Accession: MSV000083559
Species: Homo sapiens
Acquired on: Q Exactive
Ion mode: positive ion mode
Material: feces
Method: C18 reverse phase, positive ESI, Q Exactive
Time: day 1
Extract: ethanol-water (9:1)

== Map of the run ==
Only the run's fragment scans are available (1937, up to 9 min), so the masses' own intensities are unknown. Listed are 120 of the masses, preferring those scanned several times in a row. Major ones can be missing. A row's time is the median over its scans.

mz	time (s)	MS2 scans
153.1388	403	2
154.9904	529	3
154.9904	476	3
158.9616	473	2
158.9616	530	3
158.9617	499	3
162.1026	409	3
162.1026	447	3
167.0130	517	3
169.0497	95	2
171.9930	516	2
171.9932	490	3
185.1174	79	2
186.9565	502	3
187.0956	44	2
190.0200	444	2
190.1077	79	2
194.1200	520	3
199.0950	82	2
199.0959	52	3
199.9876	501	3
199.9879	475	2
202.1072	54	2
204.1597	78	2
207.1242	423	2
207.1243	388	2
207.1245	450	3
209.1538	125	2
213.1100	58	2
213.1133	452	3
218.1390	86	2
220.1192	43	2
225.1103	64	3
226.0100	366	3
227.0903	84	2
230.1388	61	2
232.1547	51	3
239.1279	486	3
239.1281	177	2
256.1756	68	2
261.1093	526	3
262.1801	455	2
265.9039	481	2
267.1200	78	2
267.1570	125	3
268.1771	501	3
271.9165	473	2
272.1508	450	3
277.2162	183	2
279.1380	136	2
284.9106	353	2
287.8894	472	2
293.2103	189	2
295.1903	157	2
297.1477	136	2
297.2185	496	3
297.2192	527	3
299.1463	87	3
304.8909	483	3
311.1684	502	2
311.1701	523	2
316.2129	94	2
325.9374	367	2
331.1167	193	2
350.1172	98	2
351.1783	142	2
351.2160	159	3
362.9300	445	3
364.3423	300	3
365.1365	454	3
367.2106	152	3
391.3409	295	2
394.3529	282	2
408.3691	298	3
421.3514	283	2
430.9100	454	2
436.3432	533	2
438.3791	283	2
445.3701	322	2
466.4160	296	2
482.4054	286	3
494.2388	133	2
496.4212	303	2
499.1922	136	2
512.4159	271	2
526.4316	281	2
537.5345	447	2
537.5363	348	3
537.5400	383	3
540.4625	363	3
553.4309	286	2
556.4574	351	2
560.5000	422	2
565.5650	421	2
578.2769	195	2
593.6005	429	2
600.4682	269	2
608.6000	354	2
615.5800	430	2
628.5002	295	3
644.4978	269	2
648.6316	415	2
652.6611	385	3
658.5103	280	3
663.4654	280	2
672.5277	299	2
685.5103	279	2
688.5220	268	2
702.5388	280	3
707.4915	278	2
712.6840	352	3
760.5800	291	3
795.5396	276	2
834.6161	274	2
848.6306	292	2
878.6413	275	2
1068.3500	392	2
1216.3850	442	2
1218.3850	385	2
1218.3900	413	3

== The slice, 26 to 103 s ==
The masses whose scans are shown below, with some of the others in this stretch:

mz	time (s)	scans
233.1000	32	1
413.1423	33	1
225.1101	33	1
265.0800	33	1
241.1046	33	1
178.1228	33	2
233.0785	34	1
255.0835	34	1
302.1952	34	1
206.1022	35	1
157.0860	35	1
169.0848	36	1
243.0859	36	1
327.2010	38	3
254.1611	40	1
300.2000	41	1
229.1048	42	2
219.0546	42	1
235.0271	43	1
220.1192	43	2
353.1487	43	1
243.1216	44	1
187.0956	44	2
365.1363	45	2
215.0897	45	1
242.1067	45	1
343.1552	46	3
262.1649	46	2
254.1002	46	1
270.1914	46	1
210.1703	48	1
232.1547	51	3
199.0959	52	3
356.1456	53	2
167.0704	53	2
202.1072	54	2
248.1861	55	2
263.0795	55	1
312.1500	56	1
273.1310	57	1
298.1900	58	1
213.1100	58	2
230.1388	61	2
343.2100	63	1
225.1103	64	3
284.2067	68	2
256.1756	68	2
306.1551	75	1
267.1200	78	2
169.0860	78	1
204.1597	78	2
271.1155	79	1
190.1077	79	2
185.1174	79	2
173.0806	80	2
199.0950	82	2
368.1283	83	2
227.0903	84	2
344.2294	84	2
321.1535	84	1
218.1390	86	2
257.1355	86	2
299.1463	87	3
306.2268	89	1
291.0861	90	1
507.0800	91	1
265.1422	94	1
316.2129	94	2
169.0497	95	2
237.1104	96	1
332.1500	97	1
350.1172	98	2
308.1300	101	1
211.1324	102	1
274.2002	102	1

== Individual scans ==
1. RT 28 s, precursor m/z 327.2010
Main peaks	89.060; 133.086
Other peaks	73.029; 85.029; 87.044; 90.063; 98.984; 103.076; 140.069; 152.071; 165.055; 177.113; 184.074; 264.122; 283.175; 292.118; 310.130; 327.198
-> Likely heptaethylene glycol, OCCOCCOCCOCCOCCOCCOCCO or a close isomer (C14H30O8, [M+H]+). Class: Organooxygen compounds.
Candidates for C14H30O8 [M+H]+, with the chance of each: heptaethylene glycol, OCCOCCOCCOCCOCCOCCOCCO (0.38) | not listed (0.62)
Peak formulas, by exact mass: 327.198 precursor | 283.175 C12H27O7+ (loss of C2H4O) | 177.113 C8H17O4+ | 133.086 C6H13O3+ | 103.076 C5H11O2+ | 89.060 C4H9O2+ | 87.044 C4H7O2+ | 85.029 C4H5O2+ | 73.029 C3H5O2+

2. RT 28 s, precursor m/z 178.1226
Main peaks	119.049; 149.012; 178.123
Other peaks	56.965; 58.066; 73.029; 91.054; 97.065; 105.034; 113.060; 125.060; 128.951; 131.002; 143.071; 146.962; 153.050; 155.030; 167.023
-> Composition C11H16NO+; not identified further. A better scan would help confirm this.

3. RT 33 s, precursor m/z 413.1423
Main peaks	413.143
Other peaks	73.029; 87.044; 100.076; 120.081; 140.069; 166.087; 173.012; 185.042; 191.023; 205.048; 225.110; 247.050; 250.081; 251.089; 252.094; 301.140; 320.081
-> Losses from the precursor: C6H10O5 to 251.089. Fragments with one fitting formula: 120.081 C8H10N+, 87.044 C4H7O2+, 73.029 C3H5O2+. Often a marker: 120.081 (phenylalanine immonium); isomers are possible. No confident formula. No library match.

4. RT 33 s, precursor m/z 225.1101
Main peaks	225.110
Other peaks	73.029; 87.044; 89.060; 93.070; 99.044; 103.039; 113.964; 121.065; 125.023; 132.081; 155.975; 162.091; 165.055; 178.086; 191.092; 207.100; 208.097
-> Losses from the precursor: H2O to 207.100. Fragments with one fitting formula: 132.081 C9H10N+, 103.039 C4H7O3+, 89.060 C4H9O2+, 87.044 C4H7O2+, 73.029 C3H5O2+. Often a marker: 89.060 (polyethylene glycol unit); isomers are possible. No confident formula. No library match.

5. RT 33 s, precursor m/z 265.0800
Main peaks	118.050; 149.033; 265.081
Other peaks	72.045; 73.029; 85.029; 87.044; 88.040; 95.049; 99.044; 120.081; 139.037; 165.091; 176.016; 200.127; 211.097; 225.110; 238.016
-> [M+Na]+ of C10H14N2O5; a weak lead is Thymidine, Cc1cn(C2CC(O)C(CO)O2)c(=O)[nH]c1=O or something close to it.
Candidates for C10H14N2O5 [M+Na]+, with the chance of each: Thymidine, Cc1cn(C2CC(O)C(CO)O2)c(=O)[nH]c1=O (0.33) | Cc1cn(C2OCC(O)C2CO)c(=O)nc1O (0.04) | not listed (0.63)
Peak formulas, by exact mass: 265.081 precursor | 149.033 C5H6N2NaO2+ | 139.037 C5H8NaO3+ | 120.081 C8H10N+ | 118.050 C4H8NO3+ | 99.044 C5H7O2+ | 95.049 C6H7O+ | 88.040 C3H6NO2+ | 87.044 C4H7O2+ | 85.029 C4H5O2+ | 73.029 C3H5O2+ | 72.045 C3H6NO+

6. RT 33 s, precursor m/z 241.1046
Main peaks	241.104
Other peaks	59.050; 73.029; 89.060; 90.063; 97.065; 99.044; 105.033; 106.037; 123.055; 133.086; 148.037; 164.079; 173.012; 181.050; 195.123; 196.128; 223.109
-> Tentative composition C10H18NaO5+. Another ion of the same compound would help confirm this.
Peak formulas, by exact mass: 241.104 precursor | 133.086 C6H13O3+ | 105.033 C7H5O+ | 99.044 C5H7O2+ | 97.065 C6H9O+ | 89.060 C4H9O2+ | 73.029 C3H5O2+ | 59.050 C3H7O+

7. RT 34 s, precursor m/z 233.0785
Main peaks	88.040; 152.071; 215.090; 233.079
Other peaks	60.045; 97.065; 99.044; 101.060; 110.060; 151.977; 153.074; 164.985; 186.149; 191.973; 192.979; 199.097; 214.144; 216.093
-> Tentative composition C11H14NaO4+. Another ion of the same compound would help confirm this. Some main peaks are unassigned, so the spectrum may be mixed.

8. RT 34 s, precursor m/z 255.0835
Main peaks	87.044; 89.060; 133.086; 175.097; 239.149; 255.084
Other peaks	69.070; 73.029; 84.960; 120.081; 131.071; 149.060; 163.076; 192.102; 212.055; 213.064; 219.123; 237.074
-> Losses from the precursor: H2O to 237.074. Fragments with one fitting formula: 120.081 C8H10N+, 89.060 C4H9O2+, 87.044 C4H7O2+, 73.029 C3H5O2+, 69.070 C5H9+. Often a marker: 89.060 (polyethylene glycol unit); isomers are possible. No confident formula. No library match.

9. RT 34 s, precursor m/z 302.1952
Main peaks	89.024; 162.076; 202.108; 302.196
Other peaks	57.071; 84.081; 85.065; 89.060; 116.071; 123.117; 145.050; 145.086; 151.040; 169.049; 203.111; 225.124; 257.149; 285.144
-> Tentatively CC1(C)CC(OC(=O)CCC(=O)O)CC(C)(C)N1CCO (C15H27NO5, [M+H]+). A better scan would help confirm this.
Candidates for C15H27NO5 [M+H]+, with the chance of each: CC1(C)CC(OC(=O)CCC(=O)O)CC(C)(C)N1CCO (0.60) | not listed (0.40)
Peak formulas, by exact mass: 302.196 precursor | 202.108 C9H16NO4+ | 162.076 C6H12NO4+ | 145.086 C7H13O3+ | 145.050 C6H9O4+ | 89.060 C4H9O2+ | 89.024 C3H5O3+ | 57.071 C4H9+

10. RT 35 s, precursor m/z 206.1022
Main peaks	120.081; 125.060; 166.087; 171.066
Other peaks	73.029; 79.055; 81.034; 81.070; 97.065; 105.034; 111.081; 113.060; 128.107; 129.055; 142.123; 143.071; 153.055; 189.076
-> Ion C8H16NO5+, likely [M+NH4]+ of C8H12O5; structure open.
Peak formulas, by exact mass: 189.076 C8H13O5+ (loss of NH3) | 171.066 C8H11O4+ (loss of H2O + NH3) | 153.055 C8H9O3+ (loss of 2 H2O + NH3) | 143.071 C7H11O3+ (loss of CH5NO2) | 129.055 C6H9O3+ (loss of C2H7NO2) | 125.060 C7H9O2+ | 113.060 C6H9O2+ (loss of C2H7NO3) | 111.081 C7H11O+ (loss of CH5NO4) | 105.034 C7H5O+ | 97.065 C6H9O+ | 81.070 C6H9+ | 81.034 C5H5O+ | 79.055 C6H7+ | 73.029 C3H5O2+

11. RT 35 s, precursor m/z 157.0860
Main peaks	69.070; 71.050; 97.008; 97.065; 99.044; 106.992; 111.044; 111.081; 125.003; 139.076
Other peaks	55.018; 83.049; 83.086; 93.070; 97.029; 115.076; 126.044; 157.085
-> Ion C8H13O3+, likely [M+H]+ of C8H12O3; structure open.
Peak formulas, by exact mass: 157.085 precursor | 139.076 C8H11O2+ (loss of H2O) | 115.076 C6H11O2+ (loss of C2H2O) | 111.081 C7H11O+ (loss of CH2O2) | 111.044 C6H7O2+ (loss of C2H6O) | 99.044 C5H7O2+ (loss of C3H6O) | 97.065 C6H9O+ (loss of C2H4O2) | 97.029 C5H5O2+ (loss of C3H8O) | 93.070 C7H9+ (loss of CH2O2 + H2O) | 83.086 C6H11+ (loss of C2H2O3) | 83.049 C5H7O+ (loss of C3H6O2) | 71.050 C4H7O+ (loss of C4H6O2) | 69.070 C5H9+ (loss of C3H4O3) | 55.018 C3H3O+

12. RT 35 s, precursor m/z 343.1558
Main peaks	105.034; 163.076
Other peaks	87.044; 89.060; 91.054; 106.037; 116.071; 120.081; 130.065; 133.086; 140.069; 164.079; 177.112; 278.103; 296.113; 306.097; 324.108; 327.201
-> Tentatively Di(propylene glycol) dibenzoate, CC(COCC(C)OC(=O)c1ccccc1)OC(=O)c1ccccc1 (C20H22O5, [M+H]+). Class: Benzene and substituted derivatives.
Candidates for C20H22O5 [M+H]+, with the chance of each: Di(propylene glycol) dibenzoate, CC(COCC(C)OC(=O)c1ccccc1)OC(=O)c1ccccc1 (0.59) | 2-(2-benzoyloxypropoxy)propyl benzoate, CC(COC(=O)c1ccccc1)OCC(C)OC(=O)c1ccccc1 (0.11) | 3-(3-benzoyloxypropoxy)propyl benzoate, O=C(OCCCOCCCOC(=O)c1ccccc1)c1ccccc1 (0.10) | 2-(1-benzoyloxypropan-2-yloxy)propyl benzoate, CC(COC(=O)c1ccccc1)OC(C)COC(=O)c1ccccc1 (0.09) | not listed (0.11)
Peak formulas, by exact mass: 163.076 C10H11O2+ | 105.034 C7H5O+ | 87.044 C4H7O2+

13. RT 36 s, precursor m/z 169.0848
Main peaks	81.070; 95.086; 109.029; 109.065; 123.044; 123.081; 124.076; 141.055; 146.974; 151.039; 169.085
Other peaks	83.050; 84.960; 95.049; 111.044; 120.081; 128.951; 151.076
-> Losses from the precursor: CH2O2 to 123.081, C2H4O2 to 109.065. Fragments with one fitting formula: 120.081 C8H10N+, 95.086 C7H11+, 83.050 C5H7O+, 81.070 C6H9+. Often a marker: 120.081 (phenylalanine immonium); isomers are possible. No confident formula. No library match.

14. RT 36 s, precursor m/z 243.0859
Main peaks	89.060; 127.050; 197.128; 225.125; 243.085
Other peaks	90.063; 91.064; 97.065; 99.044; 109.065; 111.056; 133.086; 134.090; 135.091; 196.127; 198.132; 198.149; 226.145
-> Fragments with one fitting formula: 133.086 C6H13O3+, 127.050 C5H7N2O2+, 111.056 C5H7N2O+, 89.060 C4H9O2+. Often a marker: 89.060 (polyethylene glycol unit); isomers are possible. No confident formula. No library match.

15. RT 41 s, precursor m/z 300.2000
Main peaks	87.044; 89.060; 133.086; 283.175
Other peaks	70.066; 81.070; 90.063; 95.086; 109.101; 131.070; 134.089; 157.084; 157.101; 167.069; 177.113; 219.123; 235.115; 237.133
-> Likely Hexaethylene glycol, OCCOCCOCCOCCOCCOCCO (C12H26O7, [M+NH4]+). Class: Organooxygen compounds.
Candidates for C12H26O7 [M+NH4]+, with the chance of each: Hexaethylene glycol, OCCOCCOCCOCCOCCOCCO (0.89) | not listed (0.11)
Peak formulas, by exact mass: 283.175 C12H27O7+ (loss of NH3) | 237.133 C10H21O6+ (*OCCOCCOCCOCCOCCO) | 219.123 C10H19O5+ | 133.086 C6H13O3+ (*CCOCCOCCO) | 131.070 C6H11O3+ | 89.060 C4H9O2+ (*CCOCCO) | 87.044 C4H7O2+ | 81.070 C6H9+

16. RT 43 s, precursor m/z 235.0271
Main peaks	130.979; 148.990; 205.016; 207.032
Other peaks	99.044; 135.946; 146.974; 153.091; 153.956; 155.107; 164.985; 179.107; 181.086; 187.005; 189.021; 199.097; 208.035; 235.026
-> Losses from the precursor: CO to 207.032, CH2O to 205.016. No confident formula. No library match.

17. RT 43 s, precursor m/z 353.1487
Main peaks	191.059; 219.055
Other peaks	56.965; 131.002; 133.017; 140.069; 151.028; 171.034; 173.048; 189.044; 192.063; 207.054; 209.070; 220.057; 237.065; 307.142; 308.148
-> Losses from the precursor: CH2O2 to 307.142. Candidate ion formulas, none certain: C12H25N4O6S+, score 0.16. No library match.

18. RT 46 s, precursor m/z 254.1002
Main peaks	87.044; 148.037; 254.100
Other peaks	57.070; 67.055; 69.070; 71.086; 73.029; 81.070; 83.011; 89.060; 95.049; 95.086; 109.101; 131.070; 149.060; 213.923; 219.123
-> Tentative composition C10H17NNaO5+. The call may need more than this one scan.
Candidates for C10H17NO5 [M+Na]+, with the chance of each: 2-[acetyl(2-acetyloxyethyl)amino]ethyl acetate, CC(=O)OCCN(CCOC(C)=O)C(C)=O (0.34) | not listed (0.66)
Peak formulas, by exact mass: 254.100 precursor | 149.060 C9H9O2+ | 148.037 C6H7NNaO2+ | 131.070 C6H11O3+ | 109.101 C8H13+ | 95.086 C7H11+ | 95.049 C6H7O+ | 89.060 C4H9O2+ | 87.044 C4H7O2+ | 83.011 C2H4NaO2+ | 81.070 C6H9+ | 73.029 C3H5O2+ | 71.086 C5H11+ | 69.070 C5H9+ | 67.055 C5H7+ | 57.070 C4H9+

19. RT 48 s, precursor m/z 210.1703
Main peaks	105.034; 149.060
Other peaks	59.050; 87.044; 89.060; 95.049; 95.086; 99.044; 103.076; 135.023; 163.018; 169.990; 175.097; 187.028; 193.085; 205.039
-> Tentative composition C9H24NO4+. The call may need more than this one scan. Some main peaks are unassigned, so the spectrum may be mixed.

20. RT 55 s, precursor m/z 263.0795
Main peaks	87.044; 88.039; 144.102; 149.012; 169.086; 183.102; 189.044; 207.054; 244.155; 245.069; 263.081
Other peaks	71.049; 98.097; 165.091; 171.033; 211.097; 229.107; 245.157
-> Losses from the precursor: H2O to 245.069. Fragments with one fitting formula: 98.097 C6H12N+, 88.039 C3H6NO2+, 87.044 C4H7O2+, 71.049 C4H7O+. No confident formula. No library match.

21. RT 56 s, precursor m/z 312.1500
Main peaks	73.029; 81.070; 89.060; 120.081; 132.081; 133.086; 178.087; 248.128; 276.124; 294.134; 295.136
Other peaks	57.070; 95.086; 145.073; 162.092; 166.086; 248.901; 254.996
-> Fragments with one fitting formula: 132.081 C9H10N+, 120.081 C8H10N+, 95.086 C7H11+, 89.060 C4H9O2+, 81.070 C6H9+, 73.029 C3H5O2+, 57.070 C4H9+. Often a marker: 120.081 (phenylalanine immonium), 89.060 (polyethylene glycol unit); isomers are possible. No confident formula. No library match.

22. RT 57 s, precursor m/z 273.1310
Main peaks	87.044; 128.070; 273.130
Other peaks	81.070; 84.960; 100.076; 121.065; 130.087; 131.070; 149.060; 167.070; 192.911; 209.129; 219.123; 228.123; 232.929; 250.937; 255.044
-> Composition C11H22NaO6+; not identified further. A better scan would help confirm this.
Peak formulas, by exact mass: 273.130 precursor | 219.123 C10H19O5+ (loss of CH3NaO) | 167.070 C9H11O3+ | 149.060 C9H9O2+ | 131.070 C6H11O3+ | 121.065 C8H9O+ | 87.044 C4H7O2+ | 81.070 C6H9+

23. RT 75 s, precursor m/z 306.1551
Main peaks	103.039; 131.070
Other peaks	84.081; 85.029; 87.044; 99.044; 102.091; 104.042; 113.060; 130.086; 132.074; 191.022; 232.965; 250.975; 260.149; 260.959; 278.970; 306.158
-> Tentative composition C13H24NO7+.
Peak formulas, by exact mass: 306.158 precursor | 260.149 C12H22NO5+ (loss of CH2O2) | 131.070 C6H11O3+ | 130.086 C6H12NO2+ | 113.060 C6H9O2+ | 103.039 C4H7O3+ | 102.091 C5H12NO+ | 87.044 C4H7O2+ | 85.029 C4H5O2+ | 84.081 C5H10N+

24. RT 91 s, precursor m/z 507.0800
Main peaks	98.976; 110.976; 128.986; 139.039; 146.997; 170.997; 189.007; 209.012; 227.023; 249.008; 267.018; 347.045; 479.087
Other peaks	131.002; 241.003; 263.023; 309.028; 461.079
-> Reads as metal adduct ion.

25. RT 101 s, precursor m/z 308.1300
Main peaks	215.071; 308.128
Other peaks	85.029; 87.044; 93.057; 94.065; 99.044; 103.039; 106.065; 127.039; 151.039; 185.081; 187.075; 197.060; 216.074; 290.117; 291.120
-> Candidate ion formulas, none certain: C19H18NO3+, score 0.69; C16H22NO3S+, score 0.09. The first would be C19H17NO3 as [M+H]+. Assuming C19H18NO3+: peaks explained: 215.071 C13H11O3+, 197.060 C13H9O2+, 94.065 C6H8N+, 87.044 C4H7O2+. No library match.

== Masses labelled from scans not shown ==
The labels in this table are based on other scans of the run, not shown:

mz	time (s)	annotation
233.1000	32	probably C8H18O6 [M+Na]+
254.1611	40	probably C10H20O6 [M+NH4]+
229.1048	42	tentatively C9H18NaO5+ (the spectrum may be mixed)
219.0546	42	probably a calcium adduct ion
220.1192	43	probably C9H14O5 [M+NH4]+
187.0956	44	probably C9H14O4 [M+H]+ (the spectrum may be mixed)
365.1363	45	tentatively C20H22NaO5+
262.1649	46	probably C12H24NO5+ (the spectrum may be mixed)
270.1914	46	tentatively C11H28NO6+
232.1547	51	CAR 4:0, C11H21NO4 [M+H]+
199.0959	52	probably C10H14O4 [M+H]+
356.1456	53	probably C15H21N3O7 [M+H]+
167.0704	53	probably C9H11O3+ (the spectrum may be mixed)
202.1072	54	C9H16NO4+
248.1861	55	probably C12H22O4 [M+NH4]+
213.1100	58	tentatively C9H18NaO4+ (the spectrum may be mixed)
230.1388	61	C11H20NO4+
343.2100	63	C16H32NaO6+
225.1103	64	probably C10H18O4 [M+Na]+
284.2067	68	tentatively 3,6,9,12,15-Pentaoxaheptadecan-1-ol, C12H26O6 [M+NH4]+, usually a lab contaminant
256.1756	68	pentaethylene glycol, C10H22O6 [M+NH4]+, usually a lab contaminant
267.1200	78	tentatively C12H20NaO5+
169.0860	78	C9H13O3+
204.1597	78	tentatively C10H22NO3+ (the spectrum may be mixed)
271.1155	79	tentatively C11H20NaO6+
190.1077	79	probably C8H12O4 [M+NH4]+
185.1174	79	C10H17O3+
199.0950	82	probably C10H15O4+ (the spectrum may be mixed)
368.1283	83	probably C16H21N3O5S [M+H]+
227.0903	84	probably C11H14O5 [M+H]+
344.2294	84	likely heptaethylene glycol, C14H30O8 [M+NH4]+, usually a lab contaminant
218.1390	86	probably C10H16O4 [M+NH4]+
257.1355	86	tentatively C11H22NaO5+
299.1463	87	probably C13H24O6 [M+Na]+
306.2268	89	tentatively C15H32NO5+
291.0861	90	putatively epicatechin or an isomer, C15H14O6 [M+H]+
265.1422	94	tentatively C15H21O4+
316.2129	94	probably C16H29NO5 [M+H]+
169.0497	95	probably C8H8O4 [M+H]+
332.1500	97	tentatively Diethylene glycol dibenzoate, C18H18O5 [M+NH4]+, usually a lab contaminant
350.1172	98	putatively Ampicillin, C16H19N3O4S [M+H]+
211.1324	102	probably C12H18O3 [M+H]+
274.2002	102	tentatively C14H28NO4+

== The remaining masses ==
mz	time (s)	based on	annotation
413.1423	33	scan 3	no label
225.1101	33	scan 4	no label
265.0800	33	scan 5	tentatively Thymidine or an isomer, C10H14N2O5 [M+Na]+
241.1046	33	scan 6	tentatively C10H18NaO5+
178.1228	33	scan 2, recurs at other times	probably C11H16NO+ (perhaps background, or a peak's tail)
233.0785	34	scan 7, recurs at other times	tentatively C11H14NaO4+ (the spectrum may be mixed) (perhaps background, or a peak's tail)
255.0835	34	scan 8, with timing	probably [M+2Na-H]+ of the molecule that gives 233.1000 (C8H18O6)
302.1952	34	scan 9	tentatively CC1(C)CC(OC(=O)CCC(=O)O)CC(C)(C)N1CCO, C15H27NO5 [M+H]+, usually a lab contaminant
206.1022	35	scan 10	probably C8H12O5 [M+NH4]+
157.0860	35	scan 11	probably C8H12O3 [M+H]+
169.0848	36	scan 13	no label
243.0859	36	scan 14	no label
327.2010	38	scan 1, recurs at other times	likely heptaethylene glycol or an isomer, C14H30O8 [M+H]+, usually a lab contaminant (perhaps background, or a peak's tail)
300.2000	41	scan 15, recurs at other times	likely Hexaethylene glycol, C12H26O7 [M+NH4]+, usually a lab contaminant (perhaps background, or a peak's tail)
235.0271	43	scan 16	no label
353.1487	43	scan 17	no label
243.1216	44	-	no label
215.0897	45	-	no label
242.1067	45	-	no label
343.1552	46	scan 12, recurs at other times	tentatively Di(propylene glycol) dibenzoate, C20H22O5 [M+H]+, usually a lab contaminant (perhaps background, or a peak's tail)
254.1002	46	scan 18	tentatively C10H17NNaO5+
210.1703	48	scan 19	tentatively C9H24NO4+ (the spectrum may be mixed)
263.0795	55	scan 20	no label
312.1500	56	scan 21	no label
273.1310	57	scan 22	probably C11H22NaO6+
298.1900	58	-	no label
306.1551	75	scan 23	tentatively C13H24NO7+
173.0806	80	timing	probably [M+H]+ of the molecule that gives 190.1077 (C8H12O4)
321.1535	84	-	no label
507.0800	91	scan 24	probably a metal adduct ion
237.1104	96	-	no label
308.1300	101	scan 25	no label

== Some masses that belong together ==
- At 32 s, 2 masses probably come from one molecule, C8H18O6: 233.1000 [M+Na]+ and 255.0835 [M+2Na-H]+.
- At 79 s, 2 masses probably come from one molecule, C8H12O4: 190.1077 [M+NH4]+ and 173.0806 [M+H]+.